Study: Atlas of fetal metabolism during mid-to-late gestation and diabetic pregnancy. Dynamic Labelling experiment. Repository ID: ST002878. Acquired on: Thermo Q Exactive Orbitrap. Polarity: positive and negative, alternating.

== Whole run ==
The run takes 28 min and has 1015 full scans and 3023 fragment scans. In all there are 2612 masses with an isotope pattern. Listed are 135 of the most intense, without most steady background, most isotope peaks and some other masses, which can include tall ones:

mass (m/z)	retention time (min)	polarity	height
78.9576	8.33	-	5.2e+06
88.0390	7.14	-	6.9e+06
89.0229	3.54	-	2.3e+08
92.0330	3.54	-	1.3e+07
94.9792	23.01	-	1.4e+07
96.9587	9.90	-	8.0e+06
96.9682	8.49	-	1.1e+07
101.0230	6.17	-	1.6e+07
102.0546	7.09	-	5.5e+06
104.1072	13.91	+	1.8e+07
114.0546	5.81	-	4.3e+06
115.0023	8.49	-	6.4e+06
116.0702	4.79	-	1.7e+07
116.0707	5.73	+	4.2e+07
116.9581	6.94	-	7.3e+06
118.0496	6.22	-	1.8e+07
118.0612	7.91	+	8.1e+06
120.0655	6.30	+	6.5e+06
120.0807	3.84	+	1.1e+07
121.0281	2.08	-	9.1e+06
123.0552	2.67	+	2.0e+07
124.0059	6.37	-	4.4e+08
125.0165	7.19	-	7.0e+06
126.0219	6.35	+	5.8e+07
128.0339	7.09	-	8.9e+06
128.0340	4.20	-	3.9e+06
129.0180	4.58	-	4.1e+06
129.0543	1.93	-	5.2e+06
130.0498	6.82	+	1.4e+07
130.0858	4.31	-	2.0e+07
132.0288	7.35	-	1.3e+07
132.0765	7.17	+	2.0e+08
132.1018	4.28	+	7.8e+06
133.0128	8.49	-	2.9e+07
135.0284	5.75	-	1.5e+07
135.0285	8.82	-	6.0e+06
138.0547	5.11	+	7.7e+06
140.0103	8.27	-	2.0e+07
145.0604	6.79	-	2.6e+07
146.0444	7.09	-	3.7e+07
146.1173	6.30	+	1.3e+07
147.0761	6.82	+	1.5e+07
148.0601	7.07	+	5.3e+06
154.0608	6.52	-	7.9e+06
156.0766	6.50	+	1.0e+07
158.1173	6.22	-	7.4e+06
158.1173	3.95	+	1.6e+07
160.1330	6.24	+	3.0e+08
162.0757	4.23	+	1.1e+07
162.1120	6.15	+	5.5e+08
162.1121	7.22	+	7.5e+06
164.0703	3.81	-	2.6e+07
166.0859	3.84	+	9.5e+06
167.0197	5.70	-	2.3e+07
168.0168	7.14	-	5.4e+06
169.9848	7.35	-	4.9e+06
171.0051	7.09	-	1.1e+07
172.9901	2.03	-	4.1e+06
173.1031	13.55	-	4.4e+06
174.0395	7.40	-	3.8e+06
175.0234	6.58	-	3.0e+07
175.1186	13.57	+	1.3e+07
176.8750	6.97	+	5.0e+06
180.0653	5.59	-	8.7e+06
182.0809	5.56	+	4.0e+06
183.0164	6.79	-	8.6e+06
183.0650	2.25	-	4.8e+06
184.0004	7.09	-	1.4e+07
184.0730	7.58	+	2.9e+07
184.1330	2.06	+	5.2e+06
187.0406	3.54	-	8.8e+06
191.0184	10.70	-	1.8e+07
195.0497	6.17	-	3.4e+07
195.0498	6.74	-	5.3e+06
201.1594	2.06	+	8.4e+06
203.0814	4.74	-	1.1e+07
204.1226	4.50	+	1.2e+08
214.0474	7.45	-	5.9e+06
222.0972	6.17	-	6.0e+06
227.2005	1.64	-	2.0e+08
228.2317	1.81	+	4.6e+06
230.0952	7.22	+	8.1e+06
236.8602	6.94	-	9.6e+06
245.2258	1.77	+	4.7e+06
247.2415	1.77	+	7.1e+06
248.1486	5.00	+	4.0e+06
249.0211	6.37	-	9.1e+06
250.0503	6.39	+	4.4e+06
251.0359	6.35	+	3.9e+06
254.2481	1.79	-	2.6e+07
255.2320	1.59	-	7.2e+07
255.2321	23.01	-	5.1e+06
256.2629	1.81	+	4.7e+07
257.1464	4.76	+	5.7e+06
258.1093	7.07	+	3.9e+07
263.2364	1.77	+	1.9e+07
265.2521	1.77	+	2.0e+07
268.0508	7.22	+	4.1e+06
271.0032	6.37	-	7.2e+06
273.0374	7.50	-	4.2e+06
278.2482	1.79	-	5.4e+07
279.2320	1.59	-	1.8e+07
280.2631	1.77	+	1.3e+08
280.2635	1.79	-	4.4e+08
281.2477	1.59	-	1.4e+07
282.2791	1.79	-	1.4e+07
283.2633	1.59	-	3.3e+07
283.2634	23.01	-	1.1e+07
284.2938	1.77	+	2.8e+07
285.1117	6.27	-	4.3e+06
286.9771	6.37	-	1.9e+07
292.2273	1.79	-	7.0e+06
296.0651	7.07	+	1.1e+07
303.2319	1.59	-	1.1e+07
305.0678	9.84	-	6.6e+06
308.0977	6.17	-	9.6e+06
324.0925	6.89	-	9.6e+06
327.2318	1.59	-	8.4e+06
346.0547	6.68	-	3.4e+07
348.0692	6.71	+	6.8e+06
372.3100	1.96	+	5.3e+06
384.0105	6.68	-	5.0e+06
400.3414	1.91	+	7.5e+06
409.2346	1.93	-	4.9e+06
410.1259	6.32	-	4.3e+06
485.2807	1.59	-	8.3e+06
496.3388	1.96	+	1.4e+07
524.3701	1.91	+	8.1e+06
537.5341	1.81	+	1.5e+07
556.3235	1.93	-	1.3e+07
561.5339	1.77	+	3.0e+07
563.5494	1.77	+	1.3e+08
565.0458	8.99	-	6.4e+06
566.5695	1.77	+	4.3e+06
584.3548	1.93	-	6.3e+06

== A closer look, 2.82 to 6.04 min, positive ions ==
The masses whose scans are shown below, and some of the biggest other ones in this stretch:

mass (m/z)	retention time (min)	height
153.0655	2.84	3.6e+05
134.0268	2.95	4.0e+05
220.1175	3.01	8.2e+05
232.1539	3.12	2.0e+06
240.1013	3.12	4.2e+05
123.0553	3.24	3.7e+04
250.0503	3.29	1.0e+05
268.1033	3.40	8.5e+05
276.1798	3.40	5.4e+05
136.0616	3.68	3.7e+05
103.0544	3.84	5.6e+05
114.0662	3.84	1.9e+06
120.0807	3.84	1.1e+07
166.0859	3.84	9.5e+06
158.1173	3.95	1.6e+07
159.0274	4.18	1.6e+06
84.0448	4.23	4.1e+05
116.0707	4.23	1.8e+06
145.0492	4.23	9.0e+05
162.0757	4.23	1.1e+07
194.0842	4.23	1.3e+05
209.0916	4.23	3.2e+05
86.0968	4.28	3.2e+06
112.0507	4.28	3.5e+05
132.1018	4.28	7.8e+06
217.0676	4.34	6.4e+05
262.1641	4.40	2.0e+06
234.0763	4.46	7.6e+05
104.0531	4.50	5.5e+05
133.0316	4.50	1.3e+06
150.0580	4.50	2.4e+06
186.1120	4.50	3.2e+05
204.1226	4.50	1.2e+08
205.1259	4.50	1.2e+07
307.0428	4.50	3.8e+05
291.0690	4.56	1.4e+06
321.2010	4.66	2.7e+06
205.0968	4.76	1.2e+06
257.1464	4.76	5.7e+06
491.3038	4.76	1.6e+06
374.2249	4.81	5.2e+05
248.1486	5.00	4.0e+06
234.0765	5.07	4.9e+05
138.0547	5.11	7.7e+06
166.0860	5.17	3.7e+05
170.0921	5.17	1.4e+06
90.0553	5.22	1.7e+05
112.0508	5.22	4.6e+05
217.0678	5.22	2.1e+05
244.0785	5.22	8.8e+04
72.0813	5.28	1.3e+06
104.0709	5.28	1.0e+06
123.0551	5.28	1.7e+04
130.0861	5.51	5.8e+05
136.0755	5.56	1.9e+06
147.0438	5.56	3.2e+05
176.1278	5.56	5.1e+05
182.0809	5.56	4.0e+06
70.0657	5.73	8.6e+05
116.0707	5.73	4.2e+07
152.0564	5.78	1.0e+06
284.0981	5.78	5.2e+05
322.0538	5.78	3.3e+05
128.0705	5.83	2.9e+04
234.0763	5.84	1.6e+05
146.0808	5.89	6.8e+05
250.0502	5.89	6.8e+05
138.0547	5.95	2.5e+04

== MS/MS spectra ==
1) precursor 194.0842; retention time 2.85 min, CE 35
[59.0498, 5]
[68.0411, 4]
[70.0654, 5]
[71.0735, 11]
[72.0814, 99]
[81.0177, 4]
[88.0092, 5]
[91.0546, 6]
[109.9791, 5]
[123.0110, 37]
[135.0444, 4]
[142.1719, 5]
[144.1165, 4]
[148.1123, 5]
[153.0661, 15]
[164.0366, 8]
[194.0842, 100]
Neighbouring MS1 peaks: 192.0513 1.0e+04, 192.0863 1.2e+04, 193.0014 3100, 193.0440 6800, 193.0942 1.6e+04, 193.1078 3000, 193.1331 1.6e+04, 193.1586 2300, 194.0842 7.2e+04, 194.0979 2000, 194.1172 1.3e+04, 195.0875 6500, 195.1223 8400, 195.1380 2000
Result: Best ion formula, uncertain: C7H16NO3S+.
Peak formulas, by exact mass: m/z 194.0842 C7H16NO3S+ (precursor); m/z 123.0110 C3H7O3S+ loss of C4H9N; m/z 91.0546 C7H7+; m/z 72.0814 C4H10N+ loss of C3H6O3S; m/z 70.0654 C4H8N+ loss of C3H8O3S; m/z 59.0498 C3H7O+ loss of C4H9NO2S

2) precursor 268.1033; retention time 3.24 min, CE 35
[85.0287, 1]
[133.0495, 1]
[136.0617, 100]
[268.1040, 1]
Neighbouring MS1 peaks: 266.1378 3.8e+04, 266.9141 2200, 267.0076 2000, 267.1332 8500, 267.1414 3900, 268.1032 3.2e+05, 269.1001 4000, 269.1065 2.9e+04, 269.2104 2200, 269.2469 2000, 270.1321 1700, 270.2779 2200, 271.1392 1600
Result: [M+H]+ of C10H13N5O4; a weak lead is Adenosine, Nc1ncnc2c1ncn2C1OC(CO)C(O)C1O or something close to it.
Ranked candidates for C10H13N5O4 [M+H]+: Adenosine, Nc1ncnc2c1ncn2C1OC(CO)C(O)C1O: 0.46; not listed: 0.54
Peak formulas, by exact mass: m/z 268.1040 C10H14N5O4+ (precursor); m/z 136.0617 C5H6N5+ loss of C5H8O4

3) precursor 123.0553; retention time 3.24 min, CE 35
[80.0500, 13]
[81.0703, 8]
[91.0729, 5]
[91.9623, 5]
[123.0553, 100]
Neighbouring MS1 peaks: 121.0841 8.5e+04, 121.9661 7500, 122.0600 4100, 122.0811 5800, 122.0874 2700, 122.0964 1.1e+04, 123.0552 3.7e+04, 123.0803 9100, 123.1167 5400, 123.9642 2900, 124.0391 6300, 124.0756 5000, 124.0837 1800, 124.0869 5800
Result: Best ion formula, uncertain: C6H7N2O+.

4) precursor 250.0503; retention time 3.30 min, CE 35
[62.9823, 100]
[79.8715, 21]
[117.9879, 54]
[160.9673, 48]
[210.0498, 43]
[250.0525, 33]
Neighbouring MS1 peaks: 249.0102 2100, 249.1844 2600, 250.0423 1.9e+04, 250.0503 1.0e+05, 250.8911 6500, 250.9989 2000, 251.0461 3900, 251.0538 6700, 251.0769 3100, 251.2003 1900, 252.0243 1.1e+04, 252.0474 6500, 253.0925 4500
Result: The ion is C7H17KNO4S+. Another ion of the same compound would help confirm this. Much of the strong signal is not assigned to this ion.

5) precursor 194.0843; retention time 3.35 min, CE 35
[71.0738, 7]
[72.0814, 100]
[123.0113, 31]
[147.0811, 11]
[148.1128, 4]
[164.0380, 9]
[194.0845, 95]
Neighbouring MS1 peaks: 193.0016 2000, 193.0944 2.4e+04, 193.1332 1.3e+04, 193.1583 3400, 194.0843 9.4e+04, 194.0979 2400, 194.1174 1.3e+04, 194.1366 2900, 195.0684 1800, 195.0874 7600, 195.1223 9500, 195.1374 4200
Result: Best ion formula, uncertain: C7H16NO3S+.
Peak formulas, by exact mass: m/z 194.0845 C7H16NO3S+ (precursor); m/z 164.0380 C5H10NO3S+ loss of C2H6; m/z 123.0113 C3H7O3S+ loss of C4H9N; m/z 72.0814 C4H10N+ loss of C3H6O3S

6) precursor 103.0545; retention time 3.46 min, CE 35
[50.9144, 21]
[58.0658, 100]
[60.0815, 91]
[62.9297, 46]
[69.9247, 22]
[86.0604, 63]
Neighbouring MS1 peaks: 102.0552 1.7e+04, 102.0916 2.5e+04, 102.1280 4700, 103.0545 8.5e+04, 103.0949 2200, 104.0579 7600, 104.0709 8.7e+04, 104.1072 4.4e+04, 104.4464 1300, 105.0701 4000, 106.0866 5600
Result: Best ion formula, uncertain: C8H7+. Possibly formed in the source. Much of the strong signal is not assigned to this ion.

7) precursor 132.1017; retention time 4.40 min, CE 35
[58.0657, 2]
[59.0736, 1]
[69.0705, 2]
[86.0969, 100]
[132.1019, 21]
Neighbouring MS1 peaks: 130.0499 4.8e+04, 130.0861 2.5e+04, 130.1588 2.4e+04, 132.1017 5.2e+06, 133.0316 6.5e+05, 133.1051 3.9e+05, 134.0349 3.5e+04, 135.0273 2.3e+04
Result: [M+H]+ of C6H13NO2; a weak lead is Isoleucine, CCC(C)C(N)C(=O)O or something close to it. Class: Carboxylic acids and derivatives.
Peak formulas, by exact mass: m/z 132.1019 C6H14NO2+ (precursor); m/z 86.0969 C5H12N+ loss of CH2O2

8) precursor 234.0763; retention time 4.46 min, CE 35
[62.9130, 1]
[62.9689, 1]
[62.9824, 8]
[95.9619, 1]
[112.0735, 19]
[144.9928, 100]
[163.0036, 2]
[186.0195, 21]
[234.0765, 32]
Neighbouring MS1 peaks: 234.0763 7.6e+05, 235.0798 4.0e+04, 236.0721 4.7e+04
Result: [M+Na]+ of C7H17NO4S; best candidate, uncertain: C[N+](C)(CCO)CCCS(=O)(=O)[O-]. Class: Organic sulfonic acids and derivatives.
Ranked candidates for C7H17NO4S [M+Na]+: C[N+](C)(CCO)CCCS(=O)(=O)[O-]: 0.52; not listed: 0.48
Peak formulas, by exact mass: m/z 234.0765 C7H17NNaO4S+ (precursor); m/z 144.9928 C3H6NaO3S+ loss of C4H11NO; m/z 112.0735 C4H11NNaO+ loss of C3H6O3S

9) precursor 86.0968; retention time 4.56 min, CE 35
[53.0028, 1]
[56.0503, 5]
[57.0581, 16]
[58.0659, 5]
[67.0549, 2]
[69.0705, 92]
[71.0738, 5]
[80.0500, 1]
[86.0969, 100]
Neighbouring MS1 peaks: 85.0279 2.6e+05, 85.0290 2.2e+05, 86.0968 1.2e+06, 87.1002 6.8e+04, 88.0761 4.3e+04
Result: Appears at about the same time as scan 7, which has this ion among its fragments, so it may be a piece formed before the scan. Going by this scan only: C5H12N+; most likely C5H11N as [M+H]+. No structure assigned.
Peak formulas, by exact mass: m/z 86.0969 C5H12N+ (precursor); m/z 69.0705 C5H9+ loss of NH3; m/z 58.0659 C3H8N+ loss of C2H4; m/z 56.0503 C3H6N+ loss of C2H6

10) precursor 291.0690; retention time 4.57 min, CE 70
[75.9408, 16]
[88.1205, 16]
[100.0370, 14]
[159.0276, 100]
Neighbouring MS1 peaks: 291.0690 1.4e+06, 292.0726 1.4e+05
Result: Best ion formula, uncertain: C10H12N4NaO5+.
Ranked candidates for C10H12N4O5 [M+Na]+: Inosine, O=c1nc[nH]c2c1ncn2C1OC(CO)C(O)C1O: 0.38; not listed: 0.62
Peak formulas, by exact mass: m/z 159.0276 C5H4N4NaO+ loss of C5H8O4; m/z 100.0370 C2H7NNaO2+ loss of C8H5N3O3

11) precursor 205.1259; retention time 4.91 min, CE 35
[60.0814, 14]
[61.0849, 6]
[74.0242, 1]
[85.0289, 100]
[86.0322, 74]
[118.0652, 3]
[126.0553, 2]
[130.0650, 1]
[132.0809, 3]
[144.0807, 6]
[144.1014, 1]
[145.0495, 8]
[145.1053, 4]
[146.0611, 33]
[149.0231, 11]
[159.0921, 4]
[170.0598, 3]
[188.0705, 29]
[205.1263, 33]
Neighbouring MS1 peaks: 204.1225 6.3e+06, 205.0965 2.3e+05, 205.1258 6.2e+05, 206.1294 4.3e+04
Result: The ion is C9H18NO4+. The selected precursor is its M+1 isotope peak.

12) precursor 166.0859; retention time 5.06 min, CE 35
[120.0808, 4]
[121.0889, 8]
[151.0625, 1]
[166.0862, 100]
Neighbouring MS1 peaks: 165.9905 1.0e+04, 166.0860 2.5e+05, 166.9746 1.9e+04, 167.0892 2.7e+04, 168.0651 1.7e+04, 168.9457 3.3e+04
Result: C9H12NO2+; most likely C9H11NO2 as [M+H]+. No structure assigned. Class: Pyridines and derivatives.
Ranked candidates for C9H11NO2 [M+H]+: CC1=CC(=NO)C(C)=C(C)C1=O: 0.14; 2-methyl-2-pyridin-4-ylpropanoic acid, CC(C)(C(=O)O)c1ccncc1: 0.03; not listed: 0.83
Peak formulas, by exact mass: m/z 166.0862 C9H12NO2+ (precursor); m/z 151.0625 C8H9NO2+•; m/z 121.0889 C8H11N+•; m/z 120.0808 C8H10N+ loss of CH2O2

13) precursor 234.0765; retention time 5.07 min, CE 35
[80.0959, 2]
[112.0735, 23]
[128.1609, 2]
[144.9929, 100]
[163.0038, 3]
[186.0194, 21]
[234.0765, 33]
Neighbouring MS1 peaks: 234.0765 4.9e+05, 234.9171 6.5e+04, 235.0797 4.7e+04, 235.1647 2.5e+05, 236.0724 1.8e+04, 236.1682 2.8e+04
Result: [M+Na]+ of C7H17NO4S; best candidate, uncertain: C[N+](C)(CCO)CCCS(=O)(=O)[O-]. Class: Organic sulfonic acids and derivatives.
Ranked candidates for C7H17NO4S [M+Na]+: C[N+](C)(CCO)CCCS(=O)(=O)[O-]: 0.53; not listed: 0.47
Peak formulas, by exact mass: m/z 234.0765 C7H17NNaO4S+ (precursor); m/z 144.9929 C3H6NaO3S+ loss of C4H11NO; m/z 112.0735 C4H11NNaO+ loss of C3H6O3S

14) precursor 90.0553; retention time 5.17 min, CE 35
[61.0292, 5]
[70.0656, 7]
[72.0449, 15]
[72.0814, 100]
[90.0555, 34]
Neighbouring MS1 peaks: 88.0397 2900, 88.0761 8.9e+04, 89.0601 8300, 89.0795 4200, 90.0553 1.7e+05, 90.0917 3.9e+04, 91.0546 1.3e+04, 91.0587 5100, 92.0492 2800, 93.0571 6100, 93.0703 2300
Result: The ion is C3H8NO2+.

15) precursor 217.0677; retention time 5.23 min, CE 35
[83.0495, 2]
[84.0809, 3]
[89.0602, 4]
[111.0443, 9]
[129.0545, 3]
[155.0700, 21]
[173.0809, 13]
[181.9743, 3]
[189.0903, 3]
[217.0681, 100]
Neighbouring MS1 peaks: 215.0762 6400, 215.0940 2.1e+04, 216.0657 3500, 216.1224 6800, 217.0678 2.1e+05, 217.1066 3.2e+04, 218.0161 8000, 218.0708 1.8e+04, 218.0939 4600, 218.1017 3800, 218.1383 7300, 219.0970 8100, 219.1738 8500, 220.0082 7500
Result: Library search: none. No confident formula. Low-mass fragments fit 89.0602 C4H9O2+.

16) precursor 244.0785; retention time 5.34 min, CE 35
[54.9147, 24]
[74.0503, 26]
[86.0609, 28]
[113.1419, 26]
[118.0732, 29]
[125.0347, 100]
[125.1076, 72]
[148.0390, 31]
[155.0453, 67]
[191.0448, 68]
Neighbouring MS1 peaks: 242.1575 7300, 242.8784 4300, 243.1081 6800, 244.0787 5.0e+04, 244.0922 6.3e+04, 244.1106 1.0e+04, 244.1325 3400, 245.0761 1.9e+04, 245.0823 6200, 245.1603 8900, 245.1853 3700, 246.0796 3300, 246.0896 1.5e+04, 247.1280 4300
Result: The ion is C8H15NNaO6+. Another ion of the same compound would help confirm this. Much of the strong signal is not assigned to this ion. The spectrum may be mixed.

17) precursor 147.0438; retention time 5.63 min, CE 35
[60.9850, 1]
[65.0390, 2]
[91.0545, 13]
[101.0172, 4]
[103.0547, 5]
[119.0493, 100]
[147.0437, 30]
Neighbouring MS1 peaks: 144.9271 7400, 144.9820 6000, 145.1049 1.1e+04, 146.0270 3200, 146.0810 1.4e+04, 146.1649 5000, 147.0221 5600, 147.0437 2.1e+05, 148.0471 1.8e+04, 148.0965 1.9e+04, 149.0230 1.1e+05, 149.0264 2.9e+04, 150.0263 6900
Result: The ion is C9H7O2+.
Peak formulas, by exact mass: m/z 147.0437 C9H7O2+ (precursor); m/z 119.0493 C8H7O+ loss of CO; m/z 103.0547 C8H7+ loss of CO2; m/z 91.0545 C7H7+ loss of C2O2

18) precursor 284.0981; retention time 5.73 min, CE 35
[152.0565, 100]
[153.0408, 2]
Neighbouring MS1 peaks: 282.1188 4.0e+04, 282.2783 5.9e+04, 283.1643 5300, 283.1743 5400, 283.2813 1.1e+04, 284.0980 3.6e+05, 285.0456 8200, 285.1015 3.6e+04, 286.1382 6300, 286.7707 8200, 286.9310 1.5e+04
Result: [M+H]+ of C10H13N5O5; a weak lead is Guanosine, Nc1nc2c(ncn2C2OC(CO)C(O)C2O)c(=O)[nH]1 or something close to it. Class: Purine nucleosides.
Ranked candidates for C10H13N5O5 [M+H]+: Guanosine, Nc1nc2c(ncn2C2OC(CO)C(O)C2O)c(=O)[nH]1: 0.21; not listed: 0.79
Peak formulas, by exact mass: m/z 152.0565 C5H6N5O+ loss of C5H8O4

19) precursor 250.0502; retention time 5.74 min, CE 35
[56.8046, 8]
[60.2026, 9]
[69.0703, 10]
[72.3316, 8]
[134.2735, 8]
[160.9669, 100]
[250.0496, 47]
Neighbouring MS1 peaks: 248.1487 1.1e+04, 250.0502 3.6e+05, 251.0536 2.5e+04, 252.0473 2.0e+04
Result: The ion is C7H17KNO4S+. Another ion of the same compound would help confirm this.
Peak formulas, by exact mass: m/z 250.0496 C7H17KNO4S+ (precursor); m/z 160.9669 C3H6KO3S+ loss of C4H11NO; m/z 69.0703 C5H9+

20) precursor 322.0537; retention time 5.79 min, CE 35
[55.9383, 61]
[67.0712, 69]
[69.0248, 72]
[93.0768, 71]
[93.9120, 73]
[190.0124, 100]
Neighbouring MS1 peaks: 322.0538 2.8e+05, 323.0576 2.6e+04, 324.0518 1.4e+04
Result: Comes out with scan 18, and the two masses fit one molecule, C10H13N5O5, as [M+H]+ there and [M+K]+ here. That would make the ion C10H13KN5O5+.

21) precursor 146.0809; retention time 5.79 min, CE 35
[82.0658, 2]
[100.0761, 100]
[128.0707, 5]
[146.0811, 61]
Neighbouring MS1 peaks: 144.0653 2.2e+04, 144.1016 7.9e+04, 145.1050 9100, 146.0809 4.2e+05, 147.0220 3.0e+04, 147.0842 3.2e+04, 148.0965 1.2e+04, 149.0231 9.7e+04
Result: C6H12NO3+; most likely C6H11NO3 as [M+H]+. No structure assigned. Class: Carboxylic acids and derivatives.
Ranked candidates for C6H11NO3 [M+H]+: O=C(O)C1CCC(O)CN1: 0.11; N-(2-Carboxymethyl)-morpholine, O=C(O)CN1CCOCC1: 0.07; N-butyrylglycine, CCCC(=O)NCC(=O)O: 0.05; O=C(O)C1CC(O)CCN1: 0.04; not listed: 0.73
Peak formulas, by exact mass: m/z 146.0811 C6H12NO3+ (precursor); m/z 128.0707 C6H10NO2+ loss of H2O; m/z 100.0761 C5H10NO+ loss of CH2O2

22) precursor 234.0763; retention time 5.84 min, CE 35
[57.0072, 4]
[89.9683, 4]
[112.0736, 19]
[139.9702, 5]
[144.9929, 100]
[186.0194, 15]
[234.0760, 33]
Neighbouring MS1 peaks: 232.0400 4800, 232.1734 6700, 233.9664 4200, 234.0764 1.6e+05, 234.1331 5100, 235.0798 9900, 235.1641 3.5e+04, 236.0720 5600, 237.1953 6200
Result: [M+Na]+ of C7H17NO4S; best candidate, uncertain: C[N+](C)(CCO)CCCS(=O)(=O)[O-]. Class: Organic sulfonic acids and derivatives.
Ranked candidates for C7H17NO4S [M+Na]+: C[N+](C)(CCO)CCCS(=O)(=O)[O-]: 0.52; not listed: 0.48
Peak formulas, by exact mass: m/z 234.0760 C7H17NNaO4S+ (precursor); m/z 144.9929 C3H6NaO3S+ loss of C4H11NO; m/z 112.0736 C4H11NNaO+ loss of C3H6O3S

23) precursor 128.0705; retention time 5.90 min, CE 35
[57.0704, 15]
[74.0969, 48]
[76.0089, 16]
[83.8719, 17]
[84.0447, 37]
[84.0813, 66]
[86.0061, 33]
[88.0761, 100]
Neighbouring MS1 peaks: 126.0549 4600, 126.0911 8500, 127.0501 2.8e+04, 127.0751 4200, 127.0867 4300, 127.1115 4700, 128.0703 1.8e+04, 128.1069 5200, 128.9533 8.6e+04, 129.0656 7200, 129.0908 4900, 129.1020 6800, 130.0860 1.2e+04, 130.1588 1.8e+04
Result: The ion is C6H10NO2+. A better scan would help confirm this.
Peak formulas, by exact mass: m/z 84.0813 C5H10N+ loss of CO2; m/z 84.0447 C4H6NO+ loss of C2H4O; m/z 57.0704 C4H9+ loss of C2HNO2

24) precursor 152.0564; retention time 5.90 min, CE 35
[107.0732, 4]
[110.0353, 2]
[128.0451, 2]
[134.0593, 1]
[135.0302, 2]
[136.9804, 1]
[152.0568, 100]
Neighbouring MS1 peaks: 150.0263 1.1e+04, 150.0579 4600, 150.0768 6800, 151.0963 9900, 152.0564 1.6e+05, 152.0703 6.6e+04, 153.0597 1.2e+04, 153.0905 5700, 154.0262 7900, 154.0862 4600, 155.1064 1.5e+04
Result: Comes out with scan 18, whose fragments include this mass, so it may be a piece broken off in the ion source. Without that clue: The ion is C5H6N5O+.

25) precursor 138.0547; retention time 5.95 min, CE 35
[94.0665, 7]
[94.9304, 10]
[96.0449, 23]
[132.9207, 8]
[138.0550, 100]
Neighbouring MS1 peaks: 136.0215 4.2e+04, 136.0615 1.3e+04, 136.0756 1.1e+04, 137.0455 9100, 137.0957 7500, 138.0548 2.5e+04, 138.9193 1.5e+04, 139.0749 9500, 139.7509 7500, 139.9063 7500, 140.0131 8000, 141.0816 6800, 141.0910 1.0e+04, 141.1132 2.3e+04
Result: The ion is C7H8NO2+.

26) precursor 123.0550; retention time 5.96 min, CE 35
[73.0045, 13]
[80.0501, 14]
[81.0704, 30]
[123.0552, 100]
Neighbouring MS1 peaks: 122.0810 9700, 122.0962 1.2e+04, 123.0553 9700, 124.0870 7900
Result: Best ion formula, uncertain: C6H7N2O+.

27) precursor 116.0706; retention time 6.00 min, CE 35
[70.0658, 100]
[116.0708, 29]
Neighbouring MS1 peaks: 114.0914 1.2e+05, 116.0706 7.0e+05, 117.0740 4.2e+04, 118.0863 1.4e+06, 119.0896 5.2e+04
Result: [M+H]+ of C5H9NO2, probably Proline, O=C(O)C1CCCN1. Class: Carboxylic acids and derivatives. A better scan would help confirm this.
Ranked candidates for C5H9NO2 [M+H]+: Proline, O=C(O)C1CCCN1: 0.85; not listed: 0.15
Peak formulas, by exact mass: m/z 116.0708 C5H10NO2+ (precursor); m/z 70.0658 C4H8N+ pyrrolinium (proline/pyrrolidine immonium)

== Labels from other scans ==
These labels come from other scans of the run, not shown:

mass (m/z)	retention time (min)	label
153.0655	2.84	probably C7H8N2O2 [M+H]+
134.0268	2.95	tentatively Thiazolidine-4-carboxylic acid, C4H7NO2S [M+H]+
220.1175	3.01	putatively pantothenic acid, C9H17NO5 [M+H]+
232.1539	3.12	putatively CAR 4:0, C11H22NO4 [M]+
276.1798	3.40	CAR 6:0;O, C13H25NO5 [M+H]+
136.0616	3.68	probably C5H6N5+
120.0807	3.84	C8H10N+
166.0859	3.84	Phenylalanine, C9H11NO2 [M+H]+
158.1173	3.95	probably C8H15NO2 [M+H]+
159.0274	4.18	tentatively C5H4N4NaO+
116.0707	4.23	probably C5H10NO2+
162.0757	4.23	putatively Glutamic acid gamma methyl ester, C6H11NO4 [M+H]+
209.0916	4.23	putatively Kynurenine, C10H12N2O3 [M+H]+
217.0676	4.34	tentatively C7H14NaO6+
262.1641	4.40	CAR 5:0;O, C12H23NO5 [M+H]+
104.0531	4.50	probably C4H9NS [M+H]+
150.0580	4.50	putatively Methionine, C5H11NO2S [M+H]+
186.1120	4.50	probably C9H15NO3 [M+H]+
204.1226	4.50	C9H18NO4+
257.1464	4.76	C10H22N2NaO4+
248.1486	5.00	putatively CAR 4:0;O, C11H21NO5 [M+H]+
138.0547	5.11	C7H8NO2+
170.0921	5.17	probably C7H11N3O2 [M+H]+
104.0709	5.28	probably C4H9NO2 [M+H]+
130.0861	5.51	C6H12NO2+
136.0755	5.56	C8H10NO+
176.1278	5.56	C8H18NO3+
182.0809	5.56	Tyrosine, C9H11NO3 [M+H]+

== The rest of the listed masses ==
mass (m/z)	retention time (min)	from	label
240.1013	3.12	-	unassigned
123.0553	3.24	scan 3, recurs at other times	tentatively C6H7N2O+ (perhaps background, or a peak's tail)
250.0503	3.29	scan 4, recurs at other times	probably C7H17KNO4S+ (the spectrum may be mixed) (perhaps background, or a peak's tail)
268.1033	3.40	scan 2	tentatively Adenosine or an isomer, C10H13N5O4 [M+H]+
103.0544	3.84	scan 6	tentatively C8H7+ (the spectrum may be mixed)
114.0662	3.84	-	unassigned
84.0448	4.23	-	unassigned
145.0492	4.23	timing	probably [M+H-NH3]+ of the molecule that gives 162.0757 (putatively Glutamic acid gamma methyl ester)
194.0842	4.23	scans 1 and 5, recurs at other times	tentatively C7H16NO3S+ (perhaps background, or a peak's tail)
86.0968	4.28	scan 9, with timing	C5H12N+, probably an in-source fragment of the molecule that gives 132.1018 (tentatively Isoleucine or an isomer)
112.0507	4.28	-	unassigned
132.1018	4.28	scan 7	tentatively Isoleucine or an isomer, C6H13NO2 [M+H]+
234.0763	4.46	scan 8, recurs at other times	tentatively C[N+](C)(CCO)CCCS(=O)(=O)[O-], C7H17NO4S [M+Na]+, usually a lab contaminant (perhaps background, or a peak's tail)
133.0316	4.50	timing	probably [M+H-NH3]+ of the molecule that gives 150.0580 (putatively Methionine)
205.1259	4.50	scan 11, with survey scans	probably an isotope peak of 204.1226
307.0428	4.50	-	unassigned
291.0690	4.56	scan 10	tentatively C10H12N4NaO5+
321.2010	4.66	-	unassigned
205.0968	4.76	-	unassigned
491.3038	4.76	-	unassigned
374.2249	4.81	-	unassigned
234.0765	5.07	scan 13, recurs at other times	tentatively C[N+](C)(CCO)CCCS(=O)(=O)[O-], C7H17NO4S [M+Na]+, usually a lab contaminant (perhaps background, or a peak's tail)
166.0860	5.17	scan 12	probably C9H11NO2 [M+H]+
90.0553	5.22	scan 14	probably C3H8NO2+
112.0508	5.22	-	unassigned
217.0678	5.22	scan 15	unassigned
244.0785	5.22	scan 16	probably C8H15NNaO6+ (the spectrum may be mixed)
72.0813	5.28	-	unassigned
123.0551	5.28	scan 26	tentatively C6H7N2O+
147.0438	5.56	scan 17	C9H7O2+
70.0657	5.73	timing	probably an in-source fragment of the molecule that gives 116.0707 (likely Proline)
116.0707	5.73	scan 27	likely Proline, C5H9NO2 [M+H]+
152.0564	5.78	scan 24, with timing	C5H6N5O+, probably an in-source fragment of the molecule that gives 284.0981 (tentatively Guanosine or an isomer)
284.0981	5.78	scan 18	tentatively Guanosine or an isomer, C10H13N5O5 [M+H]+
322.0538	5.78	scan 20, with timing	probably [M+K]+ of the molecule that gives 284.0981 (tentatively Guanosine or an isomer)
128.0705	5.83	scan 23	probably C6H10NO2+
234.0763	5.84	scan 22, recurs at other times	tentatively C[N+](C)(CCO)CCCS(=O)(=O)[O-], C7H17NO4S [M+Na]+, usually a lab contaminant (perhaps background, or a peak's tail)
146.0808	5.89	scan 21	probably C6H11NO3 [M+H]+
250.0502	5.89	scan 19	probably C7H17KNO4S+
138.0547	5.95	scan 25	probably C7H8NO2+

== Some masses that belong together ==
- At 4.23 min, 2 masses probably come from one molecule, putatively Glutamic acid gamma methyl ester (C6H11NO4): 162.0757 [M+H]+ and 145.0492 [M+H-NH3]+.
- At 4.28 min, 2 masses probably come from one molecule, tentatively Isoleucine or an isomer (C6H13NO2): 132.1018 [M+H]+ and 86.0968 fragment.
- At 4.50 min, 2 masses probably come from one molecule, putatively Methionine (C5H11NO2S): 150.0580 [M+H]+ and 133.0316 [M+H-NH3]+.
- At 5.73 min, 2 masses probably come from one molecule, likely Proline (C5H9NO2): 116.0707 [M+H]+ and 70.0657 fragment.
- At 5.78 min, 3 masses probably come from one molecule, tentatively Guanosine or an isomer (C10H13N5O5): 284.0981 [M+H]+, 322.0538 [M+K]+ and 152.0564 fragment.